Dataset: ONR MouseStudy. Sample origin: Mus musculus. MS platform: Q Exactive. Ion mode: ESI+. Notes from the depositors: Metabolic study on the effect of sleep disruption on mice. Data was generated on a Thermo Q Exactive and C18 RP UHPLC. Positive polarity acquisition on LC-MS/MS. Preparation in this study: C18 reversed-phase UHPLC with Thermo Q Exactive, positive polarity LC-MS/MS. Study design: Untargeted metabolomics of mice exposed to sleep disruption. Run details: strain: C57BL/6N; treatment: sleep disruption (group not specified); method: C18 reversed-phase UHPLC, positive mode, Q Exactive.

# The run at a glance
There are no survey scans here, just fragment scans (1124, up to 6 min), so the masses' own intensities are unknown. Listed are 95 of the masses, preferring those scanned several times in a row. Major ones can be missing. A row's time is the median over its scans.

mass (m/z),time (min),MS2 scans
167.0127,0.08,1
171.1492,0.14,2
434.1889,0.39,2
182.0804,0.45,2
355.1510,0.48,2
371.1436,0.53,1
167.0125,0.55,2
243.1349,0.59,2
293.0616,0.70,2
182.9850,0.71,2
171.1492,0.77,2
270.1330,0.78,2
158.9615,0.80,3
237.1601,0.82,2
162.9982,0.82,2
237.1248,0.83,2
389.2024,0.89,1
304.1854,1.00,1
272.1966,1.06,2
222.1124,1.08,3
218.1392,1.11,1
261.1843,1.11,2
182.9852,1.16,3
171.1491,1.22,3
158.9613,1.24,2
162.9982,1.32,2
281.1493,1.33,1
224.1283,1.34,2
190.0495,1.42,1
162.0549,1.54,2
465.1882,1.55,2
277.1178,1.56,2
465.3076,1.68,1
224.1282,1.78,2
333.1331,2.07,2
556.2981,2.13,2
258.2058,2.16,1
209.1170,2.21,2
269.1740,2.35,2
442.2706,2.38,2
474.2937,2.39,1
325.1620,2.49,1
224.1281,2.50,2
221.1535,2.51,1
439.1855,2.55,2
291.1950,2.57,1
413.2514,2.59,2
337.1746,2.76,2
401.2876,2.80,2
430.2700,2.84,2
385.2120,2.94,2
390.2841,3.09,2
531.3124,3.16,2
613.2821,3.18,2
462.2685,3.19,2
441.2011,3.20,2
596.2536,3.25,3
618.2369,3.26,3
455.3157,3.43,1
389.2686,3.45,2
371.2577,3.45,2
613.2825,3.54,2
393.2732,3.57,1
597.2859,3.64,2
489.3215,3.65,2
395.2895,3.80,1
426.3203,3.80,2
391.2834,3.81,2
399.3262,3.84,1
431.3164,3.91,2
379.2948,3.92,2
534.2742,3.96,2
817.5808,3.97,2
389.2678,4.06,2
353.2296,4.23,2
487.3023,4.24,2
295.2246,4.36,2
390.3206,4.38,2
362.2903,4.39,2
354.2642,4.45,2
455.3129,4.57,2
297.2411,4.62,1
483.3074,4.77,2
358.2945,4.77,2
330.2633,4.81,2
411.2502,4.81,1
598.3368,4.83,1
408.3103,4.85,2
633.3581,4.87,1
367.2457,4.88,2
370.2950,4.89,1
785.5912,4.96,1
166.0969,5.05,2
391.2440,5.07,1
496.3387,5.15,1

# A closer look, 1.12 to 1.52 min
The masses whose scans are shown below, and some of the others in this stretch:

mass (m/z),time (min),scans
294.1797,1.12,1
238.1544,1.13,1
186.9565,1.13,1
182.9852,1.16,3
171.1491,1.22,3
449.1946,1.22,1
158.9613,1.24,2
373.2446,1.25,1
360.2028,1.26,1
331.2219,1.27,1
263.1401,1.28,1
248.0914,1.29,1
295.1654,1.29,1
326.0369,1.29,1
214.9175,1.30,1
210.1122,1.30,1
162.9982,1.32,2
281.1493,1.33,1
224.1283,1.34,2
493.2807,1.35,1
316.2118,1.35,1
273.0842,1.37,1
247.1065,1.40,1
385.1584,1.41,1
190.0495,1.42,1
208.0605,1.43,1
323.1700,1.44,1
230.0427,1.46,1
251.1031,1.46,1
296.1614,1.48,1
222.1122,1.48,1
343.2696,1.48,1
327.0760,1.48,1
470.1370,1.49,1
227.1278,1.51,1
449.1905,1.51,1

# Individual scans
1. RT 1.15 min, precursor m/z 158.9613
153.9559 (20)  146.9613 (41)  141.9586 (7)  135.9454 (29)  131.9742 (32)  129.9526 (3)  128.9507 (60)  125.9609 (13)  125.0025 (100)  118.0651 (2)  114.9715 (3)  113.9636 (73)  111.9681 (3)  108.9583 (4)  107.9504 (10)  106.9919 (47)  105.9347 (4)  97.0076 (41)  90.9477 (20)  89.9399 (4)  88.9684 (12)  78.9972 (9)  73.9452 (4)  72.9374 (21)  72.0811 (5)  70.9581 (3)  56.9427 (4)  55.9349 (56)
Likely salt cluster ion.

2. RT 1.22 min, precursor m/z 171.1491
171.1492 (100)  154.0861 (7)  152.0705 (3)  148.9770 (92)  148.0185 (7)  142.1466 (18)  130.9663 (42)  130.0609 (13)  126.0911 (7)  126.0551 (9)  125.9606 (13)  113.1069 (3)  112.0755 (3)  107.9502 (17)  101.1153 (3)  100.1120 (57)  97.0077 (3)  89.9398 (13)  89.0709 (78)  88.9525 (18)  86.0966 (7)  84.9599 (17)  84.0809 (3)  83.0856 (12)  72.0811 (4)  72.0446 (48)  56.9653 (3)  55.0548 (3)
Ion C9H19N2O+, likely [M+H]+ of C9H18N2O; structure open.

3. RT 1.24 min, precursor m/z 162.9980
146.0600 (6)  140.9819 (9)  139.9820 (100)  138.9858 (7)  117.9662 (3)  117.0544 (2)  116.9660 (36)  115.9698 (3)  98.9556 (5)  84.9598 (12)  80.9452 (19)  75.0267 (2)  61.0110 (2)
Likely inorganic or metal-containing ion.

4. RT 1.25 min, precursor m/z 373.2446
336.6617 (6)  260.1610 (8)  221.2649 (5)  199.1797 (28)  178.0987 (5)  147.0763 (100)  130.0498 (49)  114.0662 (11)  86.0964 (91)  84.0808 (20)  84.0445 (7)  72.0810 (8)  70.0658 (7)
Ion C17H33N4O5+, likely [M+H]+ of C17H32N4O5; structure open. Class: Polypeptides.
Chance of each structure for C17H32N4O5 [M+H]+: Leu-Leu-Gln, CC(C)CC(N)C(=O)NC(CC(C)C)C(=O)NC(CCC(N)=O)C(=O)O: 0.12 | Ile-Ile-Gln, CCC(C)C(N)C(=O)NC(C(=O)NC(CCC(N)=O)C(=O)O)C(C)CC: 0.09 | Leu-Ile-Gln, CCC(C)C(NC(=O)C(N)CC(C)C)C(=O)NC(CCC(N)=O)C(=O)O: 0.08 | Ile-Leu-Gln, CCC(C)C(N)C(=O)NC(CC(C)C)C(=O)NC(CCC(N)=O)C(=O)O: 0.07 | not listed: 0.64
Assigned peaks: 70.0658 C4H8N+ | 72.0810 C4H10N+ | 84.0445 C4H6NO+ | 84.0808 C5H10N+ | 86.0964 C5H12N+ | 114.0662 C4H8N3O+ | 130.0498 C5H8NO3+ | 147.0763 C5H11N2O3+ | 199.1797 C11H23N2O+ | 260.1610 C11H22N3O4+

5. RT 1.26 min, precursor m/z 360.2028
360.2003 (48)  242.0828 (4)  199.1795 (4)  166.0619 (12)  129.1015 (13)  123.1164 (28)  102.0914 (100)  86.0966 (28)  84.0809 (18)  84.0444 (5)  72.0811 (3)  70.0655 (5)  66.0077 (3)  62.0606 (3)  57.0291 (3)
Ion C17H30NO7+, likely [M+H]+ of C17H29NO7; structure open.
Chance of each structure for C17H29NO7 [M+H]+: CC1(C)CC(OC(=O)CC(CC(=O)O)C(=O)O)CC(C)(C)N1CCO (in silico): 0.13 | not listed: 0.87
Assigned peaks: 70.0655 C4H8N+ | 84.0444 C4H6NO+ | 84.0809 C5H10N+ | 86.0966 C5H12N+ | 102.0914 C5H12NO+ | 123.1164 C9H15+ | 360.2003 C17H30NO7+ (precursor)

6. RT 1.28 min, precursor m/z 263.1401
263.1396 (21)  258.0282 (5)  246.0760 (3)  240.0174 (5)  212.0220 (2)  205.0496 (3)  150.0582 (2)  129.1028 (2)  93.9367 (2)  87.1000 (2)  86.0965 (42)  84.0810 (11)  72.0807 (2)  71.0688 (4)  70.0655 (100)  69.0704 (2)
Ion C14H19N2O3+, likely [M+H]+ of C14H18N2O3; structure open.
Assigned peaks: 70.0655 C4H8N+ | 84.0810 C5H10N+ | 86.0965 C5H12N+ | 263.1396 C14H19N2O3+ (precursor)

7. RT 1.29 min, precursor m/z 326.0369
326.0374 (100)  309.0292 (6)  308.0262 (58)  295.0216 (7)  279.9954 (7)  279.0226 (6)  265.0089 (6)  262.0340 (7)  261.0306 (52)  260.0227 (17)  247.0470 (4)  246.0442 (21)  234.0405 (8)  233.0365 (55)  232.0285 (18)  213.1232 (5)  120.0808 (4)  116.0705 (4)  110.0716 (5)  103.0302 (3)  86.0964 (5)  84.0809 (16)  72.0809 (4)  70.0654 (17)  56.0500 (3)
[M+H]+ of C11H11N5O3S2, probably Urothion, CSc1c(C(O)CO)sc2nc3nc(N)[nH]c(=O)c3nc12. Class: Pteridines and derivatives.
Chance of each structure for C11H11N5O3S2 [M+H]+: Urothion, CSc1c(C(O)CO)sc2nc3nc(N)[nH]c(=O)c3nc12: 0.77 | not listed: 0.23
Assigned peaks: 56.0500 C3H6N+ | 70.0654 C4H8N+ | 110.0716 C5H8N3+ | 120.0808 C8H10N+ | 232.0285 C9H6N5OS+ (C2H6O2S lost) | 246.0442 C10H8N5OS+ (CH4O2S lost) | 260.0227 C10H6N5O2S+ | 279.9954 C9H6N5O2S2+ (C2H6O lost) | 308.0262 C11H10N5O2S2+ (H2O lost) | 326.0374 C11H12N5O3S2+ (precursor)

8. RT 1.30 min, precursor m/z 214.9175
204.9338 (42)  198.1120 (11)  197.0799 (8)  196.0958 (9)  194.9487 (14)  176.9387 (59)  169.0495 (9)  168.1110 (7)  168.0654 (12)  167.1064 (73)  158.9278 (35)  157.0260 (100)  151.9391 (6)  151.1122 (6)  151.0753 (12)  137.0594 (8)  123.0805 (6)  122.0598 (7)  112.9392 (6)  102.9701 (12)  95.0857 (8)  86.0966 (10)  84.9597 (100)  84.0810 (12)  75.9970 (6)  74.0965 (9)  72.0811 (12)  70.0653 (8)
Likely inorganic or metal-containing ion. A better scan would help confirm this.

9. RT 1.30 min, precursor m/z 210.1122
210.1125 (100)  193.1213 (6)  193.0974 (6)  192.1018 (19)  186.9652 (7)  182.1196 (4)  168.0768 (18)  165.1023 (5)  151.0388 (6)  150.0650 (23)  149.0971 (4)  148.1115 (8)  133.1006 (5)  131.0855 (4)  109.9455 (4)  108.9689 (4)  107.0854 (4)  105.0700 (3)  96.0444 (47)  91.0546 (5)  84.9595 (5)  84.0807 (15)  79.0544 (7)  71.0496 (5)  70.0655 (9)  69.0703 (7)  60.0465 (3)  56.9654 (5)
Ion C11H16NO3+, likely [M+H]+ of C11H15NO3; structure open.
Chance of each structure for C11H15NO3 [M+H]+: Hydroxyphenamate, CCC(O)(COC(N)=O)c1ccccc1: 0.10 | CN1C(=O)C2(C)C3CCC(O3)C2(C)C1=O: 0.06 | 3,14-dioxa-7-azatetracyclo[9.2.1.01,9.02,7]tetradecan-8-one, O=C1C2CC3CCC2(O3)C2OCCCN12: 0.05 | not listed: 0.79
Assigned peaks: 69.0703 C5H9+ | 70.0655 C4H8N+ | 71.0496 C4H7O+ | 79.0544 C6H7+ | 84.0807 C5H10N+ | 91.0546 C7H7+ | 96.0444 C5H6NO+ | 105.0700 C8H9+ | 107.0854 C8H11+ | 131.0855 C10H11+ (CH5NO3 lost) | 133.1006 C10H13+ (CH3NO3 lost) | 148.1115 C10H14N+ (CH2O3 lost) | 149.0971 C10H13O+ (CH3NO2 lost) | 151.0388 C8H7O3+ (C3H9N lost) | 192.1018 C11H14NO2+ (H2O lost) | 210.1125 C11H16NO3+ (precursor)

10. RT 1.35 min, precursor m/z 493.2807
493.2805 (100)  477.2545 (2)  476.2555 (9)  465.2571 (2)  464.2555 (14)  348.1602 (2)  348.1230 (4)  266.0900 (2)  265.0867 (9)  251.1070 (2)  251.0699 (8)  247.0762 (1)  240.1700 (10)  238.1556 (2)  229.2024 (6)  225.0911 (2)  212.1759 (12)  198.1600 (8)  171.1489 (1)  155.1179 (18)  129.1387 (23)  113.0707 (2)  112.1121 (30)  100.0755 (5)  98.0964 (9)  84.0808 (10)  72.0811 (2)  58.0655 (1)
[M+H]+ of C28H36N4O4; a weak lead is O=C1C2c3cc(ccc3OC2c2ccc(O)cc2)C2CC(O)=NCCCN1CCCCNCCCN2 or something close to it. Class: 2-arylbenzofuran flavonoids.
Chance of each structure for C28H36N4O4 [M+H]+: O=C1C2c3cc(ccc3OC2c2ccc(O)cc2)C2CC(O)=NCCCN1CCCCNCCCN2: 0.42 | O=C1CC2NCCCNCCCCN(CCCN1)C(=O)C1c3c(cccc32)OC1c1ccc(O)cc1: 0.13 | O=C1CC2NCCCNCCCCN(CCCN1)C(=O)C=Cc1ccc(O)c(c1)Oc1ccc2cc1: 0.06 | not listed: 0.39
Assigned peaks: 58.0655 C3H8N+ | 72.0811 C4H10N+ | 84.0808 C5H10N+ | 98.0964 C6H12N+ | 100.0755 C5H10NO+ | 112.1121 C7H14N+ | 113.0707 C5H9N2O+ | 129.1387 C7H17N2+ | 155.1179 C8H15N2O+ | 171.1489 C9H19N2O+ | 198.1600 C10H20N3O+ | 212.1759 C11H22N3O+ | 225.0911 C15H13O2+ | 229.2024 C11H25N4O+ | 238.1556 C12H20N3O2+ | 240.1700 C12H22N3O2+ | 247.0762 C17H11O2+ | 251.0699 C16H11O3+ | 251.1070 C17H15O2+ | 265.0867 C17H13O3+ | 348.1230 C21H18NO4+ | 348.1602 C22H22NO3+ | 464.2555 C27H34N3O4+ (CH3N lost) | 476.2555 C28H34N3O4+ (NH3 lost) | 493.2805 C28H37N4O4+ (precursor)

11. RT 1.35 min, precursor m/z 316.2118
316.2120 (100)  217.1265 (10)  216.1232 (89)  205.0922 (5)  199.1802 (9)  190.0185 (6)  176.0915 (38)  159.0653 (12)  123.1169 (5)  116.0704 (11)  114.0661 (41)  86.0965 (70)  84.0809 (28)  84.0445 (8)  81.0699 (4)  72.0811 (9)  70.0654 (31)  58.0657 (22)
Ion C16H30NO5+, likely [M+H]+ of C16H29NO5; structure open.
Chance of each structure for C16H29NO5 [M+H]+: COC(=O)CCC(=O)OCCN1C(C)(C)CC(O)CC1(C)C: 0.38 | C=C(CC(=O)OC)OOCCN1C(C)(C)CC(O)CC1(C)C: 0.13 | CC1(C)CC(O)CC(C)(C)N1CCOC(=O)CCCC(=O)O (in silico): 0.04 | not listed: 0.45
Assigned peaks: 58.0657 C3H8N+ | 70.0654 C4H8N+ | 72.0811 C4H10N+ | 81.0699 C6H9+ | 84.0445 C4H6NO+ | 84.0809 C5H10N+ | 86.0965 C5H12N+ | 123.1169 C9H15+ | 159.0653 C7H11O4+ | 176.0915 C7H14NO4+ | 216.1232 C10H18NO4+ | 316.2120 C16H30NO5+ (precursor)

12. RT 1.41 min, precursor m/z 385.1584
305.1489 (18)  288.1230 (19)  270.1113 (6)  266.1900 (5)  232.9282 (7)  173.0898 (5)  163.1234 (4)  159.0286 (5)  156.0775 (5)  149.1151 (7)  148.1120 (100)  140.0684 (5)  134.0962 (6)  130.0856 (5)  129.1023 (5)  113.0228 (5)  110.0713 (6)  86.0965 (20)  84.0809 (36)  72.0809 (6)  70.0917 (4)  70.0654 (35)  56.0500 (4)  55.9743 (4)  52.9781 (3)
Best ion formula, uncertain: C17H25N2O8+. This spectrum alone may not be enough to confirm it.
Assigned peaks: 70.0654 C4H8N+ | 72.0809 C4H10N+ | 84.0809 C5H10N+ | 86.0965 C5H12N+ | 113.0228 C5H5O3+ | 129.1023 C6H13N2O+ | 130.0856 C6H12NO2+ | 134.0962 C9H12N+ | 148.1120 C10H14N+ | 159.0286 C6H7O5+ | 163.1234 C10H15N2+ | 270.1113 C16H16NO3+ | 288.1230 C16H18NO4+ | 305.1489 C16H21N2O4+ (CH4O4 lost)

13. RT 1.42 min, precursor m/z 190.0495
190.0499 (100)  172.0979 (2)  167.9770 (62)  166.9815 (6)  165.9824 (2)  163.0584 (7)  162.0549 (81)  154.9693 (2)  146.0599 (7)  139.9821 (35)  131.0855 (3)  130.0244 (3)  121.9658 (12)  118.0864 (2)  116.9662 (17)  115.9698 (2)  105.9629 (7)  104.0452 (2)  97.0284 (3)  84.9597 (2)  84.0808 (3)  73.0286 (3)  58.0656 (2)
[M+H]+ of C10H7NO3, probably Kynurenic acid, O=C(O)c1cc(=O)c2ccccc2[nH]1.

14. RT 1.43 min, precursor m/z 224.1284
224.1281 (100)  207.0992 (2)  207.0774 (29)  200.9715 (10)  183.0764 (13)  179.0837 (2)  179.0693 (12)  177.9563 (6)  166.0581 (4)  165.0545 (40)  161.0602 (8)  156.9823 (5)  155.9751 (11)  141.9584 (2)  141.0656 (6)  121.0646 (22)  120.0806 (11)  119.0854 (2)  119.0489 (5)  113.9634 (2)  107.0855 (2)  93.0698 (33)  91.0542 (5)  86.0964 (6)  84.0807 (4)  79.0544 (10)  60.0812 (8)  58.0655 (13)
Best ion formula, uncertain: C12H18NO3+.
Assigned peaks: 58.0655 C3H8N+ | 60.0812 C3H10N+ | 79.0544 C6H7+ | 84.0807 C5H10N+ | 86.0964 C5H12N+ | 91.0542 C7H7+ | 93.0698 C7H9+ | 107.0855 C8H11+ | 119.0489 C8H7O+ | 119.0854 C9H11+ | 120.0806 C8H10N+ | 121.0646 C8H9O+ | 161.0602 C10H9O2+ | 165.0545 C9H9O3+ (C3H9N lost) | 179.0693 C10H11O3+ (C2H7N lost) | 224.1281 C12H18NO3+ (precursor)

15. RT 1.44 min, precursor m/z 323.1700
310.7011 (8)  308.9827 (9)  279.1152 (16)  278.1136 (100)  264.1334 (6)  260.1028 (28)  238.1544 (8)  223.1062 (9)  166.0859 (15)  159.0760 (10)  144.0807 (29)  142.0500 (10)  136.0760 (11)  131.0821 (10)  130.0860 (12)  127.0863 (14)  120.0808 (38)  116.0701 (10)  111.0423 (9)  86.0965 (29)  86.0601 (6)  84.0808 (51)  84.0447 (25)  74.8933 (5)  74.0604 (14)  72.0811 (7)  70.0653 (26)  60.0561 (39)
Mass differences fit C2H7N to 278.1136. Small ions: 144.0807 C10H10N+, 142.0500 C6H8NO3+, 120.0808 C8H10N+, 116.0701 C5H10NO2+, 86.0965 C5H12N+, 86.0601 C4H8NO+, 84.0808 C5H10N+, 84.0447 C4H6NO+, 74.0604 C3H8NO+, 72.0811 C4H10N+, 70.0653 C4H8N+. Candidate ion formulas, none certain: C15H23N4O4+ 0.14. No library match.

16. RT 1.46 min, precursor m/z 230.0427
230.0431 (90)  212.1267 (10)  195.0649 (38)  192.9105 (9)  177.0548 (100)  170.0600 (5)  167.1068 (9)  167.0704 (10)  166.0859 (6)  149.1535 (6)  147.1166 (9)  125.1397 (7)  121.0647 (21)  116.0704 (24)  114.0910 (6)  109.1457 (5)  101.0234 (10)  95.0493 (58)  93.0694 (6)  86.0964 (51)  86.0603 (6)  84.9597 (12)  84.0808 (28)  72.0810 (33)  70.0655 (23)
Best ion formula, uncertain: C10H9NNaO4+. This ion alone may not settle the call.

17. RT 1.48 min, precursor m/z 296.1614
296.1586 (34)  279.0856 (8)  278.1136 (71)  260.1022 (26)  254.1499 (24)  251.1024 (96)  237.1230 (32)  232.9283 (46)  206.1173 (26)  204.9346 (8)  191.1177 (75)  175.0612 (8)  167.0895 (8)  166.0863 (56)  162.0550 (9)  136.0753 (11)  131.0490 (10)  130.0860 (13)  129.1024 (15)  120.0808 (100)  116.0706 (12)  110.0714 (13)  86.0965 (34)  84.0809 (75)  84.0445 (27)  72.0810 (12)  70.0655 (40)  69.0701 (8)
Ion C14H22N3O4+, likely [M+NH4]+ of C14H18N2O4; structure open. A better scan would help confirm this.
Assigned peaks: 69.0701 C5H9+ | 70.0655 C4H8N+ | 72.0810 C4H10N+ | 84.0445 C4H6NO+ | 84.0809 C5H10N+ | 86.0965 C5H12N+ | 110.0714 C5H8N3+ | 116.0706 C5H10NO2+ | 120.0808 C8H10N+ | 129.1024 C6H13N2O+ | 130.0860 C6H12NO2+ | 131.0490 C9H7O+ | 136.0753 C8H10NO+ | 162.0550 C9H8NO2+ | 166.0863 C9H12NO2+ | 191.1177 C11H15N2O+ | 206.1173 C12H16NO2+ (C2H6N2O2 lost) | 237.1230 C12H17N2O3+ (C2H5NO lost) | 251.1024 C12H15N2O4+ (C2H7N lost) | 254.1499 C12H20N3O3+ (C2H2O lost) | 296.1586 C14H22N3O4+ (precursor)

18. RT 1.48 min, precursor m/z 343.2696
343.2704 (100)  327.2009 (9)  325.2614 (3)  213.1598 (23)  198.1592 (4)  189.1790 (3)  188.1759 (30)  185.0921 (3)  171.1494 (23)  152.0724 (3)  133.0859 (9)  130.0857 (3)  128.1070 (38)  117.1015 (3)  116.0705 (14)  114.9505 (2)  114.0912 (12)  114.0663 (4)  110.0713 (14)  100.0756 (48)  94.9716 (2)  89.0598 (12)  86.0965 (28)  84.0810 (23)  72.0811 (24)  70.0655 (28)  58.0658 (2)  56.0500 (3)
Ion C17H35N4O3+, likely [M+H]+ of C17H34N4O3; structure open.
Assigned peaks: 56.0500 C3H6N+ | 58.0658 C3H8N+ | 70.0655 C4H8N+ | 72.0811 C4H10N+ | 84.0810 C5H10N+ | 86.0965 C5H12N+ | 100.0756 C5H10NO+ | 110.0713 C5H8N3+ | 114.0663 C4H8N3O+ | 114.0912 C6H12NO+ | 116.0705 C5H10NO2+ | 117.1015 C5H13N2O+ | 128.1070 C7H14NO+ | 130.0857 C6H12NO2+ | 171.1494 C9H19N2O+ | 185.0921 C8H13N2O3+ | 188.1759 C9H22N3O+ | 198.1592 C10H20N3O+ | 213.1598 C11H21N2O2+ | 325.2614 C17H33N4O2+ (H2O lost) | 343.2704 C17H35N4O3+ (precursor)

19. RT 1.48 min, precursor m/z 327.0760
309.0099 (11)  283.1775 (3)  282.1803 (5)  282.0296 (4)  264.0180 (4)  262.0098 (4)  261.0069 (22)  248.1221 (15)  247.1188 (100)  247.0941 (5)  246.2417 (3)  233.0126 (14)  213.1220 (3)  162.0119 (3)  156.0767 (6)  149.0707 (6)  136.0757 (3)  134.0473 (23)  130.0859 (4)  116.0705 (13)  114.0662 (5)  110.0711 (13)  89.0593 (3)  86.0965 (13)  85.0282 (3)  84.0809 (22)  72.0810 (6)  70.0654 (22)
Mass differences fit SO3 to 247.1188. Small ions: 116.0705 C5H10NO2+, 86.0965 C5H12N+, 84.0809 C5H10N+, 72.0810 C4H10N+, 70.0654 C4H8N+. Candidate ion formulas, none certain: C12H15N4O5S+ 0.11. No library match.

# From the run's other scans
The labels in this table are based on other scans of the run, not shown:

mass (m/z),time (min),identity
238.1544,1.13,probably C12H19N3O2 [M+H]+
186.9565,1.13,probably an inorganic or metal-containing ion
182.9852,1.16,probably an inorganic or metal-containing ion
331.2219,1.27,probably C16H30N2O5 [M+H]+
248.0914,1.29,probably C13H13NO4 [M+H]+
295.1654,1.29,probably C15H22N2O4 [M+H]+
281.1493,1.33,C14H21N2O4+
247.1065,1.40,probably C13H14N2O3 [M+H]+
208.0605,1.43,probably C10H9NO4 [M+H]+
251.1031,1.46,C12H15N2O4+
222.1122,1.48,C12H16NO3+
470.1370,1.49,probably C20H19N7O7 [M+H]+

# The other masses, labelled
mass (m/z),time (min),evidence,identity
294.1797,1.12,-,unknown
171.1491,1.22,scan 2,probably C9H18N2O [M+H]+
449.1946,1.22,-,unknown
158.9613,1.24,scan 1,probably a salt cluster ion
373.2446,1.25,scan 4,probably C17H32N4O5 [M+H]+
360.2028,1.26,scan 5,probably C17H29NO7 [M+H]+
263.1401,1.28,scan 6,probably C14H18N2O3 [M+H]+
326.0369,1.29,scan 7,"likely Urothion, C11H11N5O3S2 [M+H]+"
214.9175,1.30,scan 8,probably an inorganic or metal-containing ion
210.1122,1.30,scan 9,probably C11H15NO3 [M+H]+
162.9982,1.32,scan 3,probably an inorganic or metal-containing ion
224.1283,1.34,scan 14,tentatively C12H18NO3+
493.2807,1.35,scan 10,"tentatively O=C1C2c3cc(ccc3OC2c2ccc(O)cc2)C2CC(O)=NCCCN1CCCCNCCCN2 or an isomer, C28H36N4O4 [M+H]+"
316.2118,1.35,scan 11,probably C16H29NO5 [M+H]+
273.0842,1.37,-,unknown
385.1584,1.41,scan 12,tentatively C17H25N2O8+
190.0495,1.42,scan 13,"likely Kynurenic acid, C10H7NO3 [M+H]+"
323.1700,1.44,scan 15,unknown
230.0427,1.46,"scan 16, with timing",probably [M+Na]+ of the molecule that gives 208.0605 (C10H9NO4)
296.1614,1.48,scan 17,probably C14H18N2O4 [M+NH4]+
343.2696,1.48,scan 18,probably C17H34N4O3 [M+H]+
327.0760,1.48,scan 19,unknown
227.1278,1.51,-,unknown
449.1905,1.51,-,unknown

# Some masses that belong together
- At 1.43 min, 2 masses probably come from one molecule, C10H9NO4: 208.0605 [M+H]+ and 230.0427 [M+Na]+.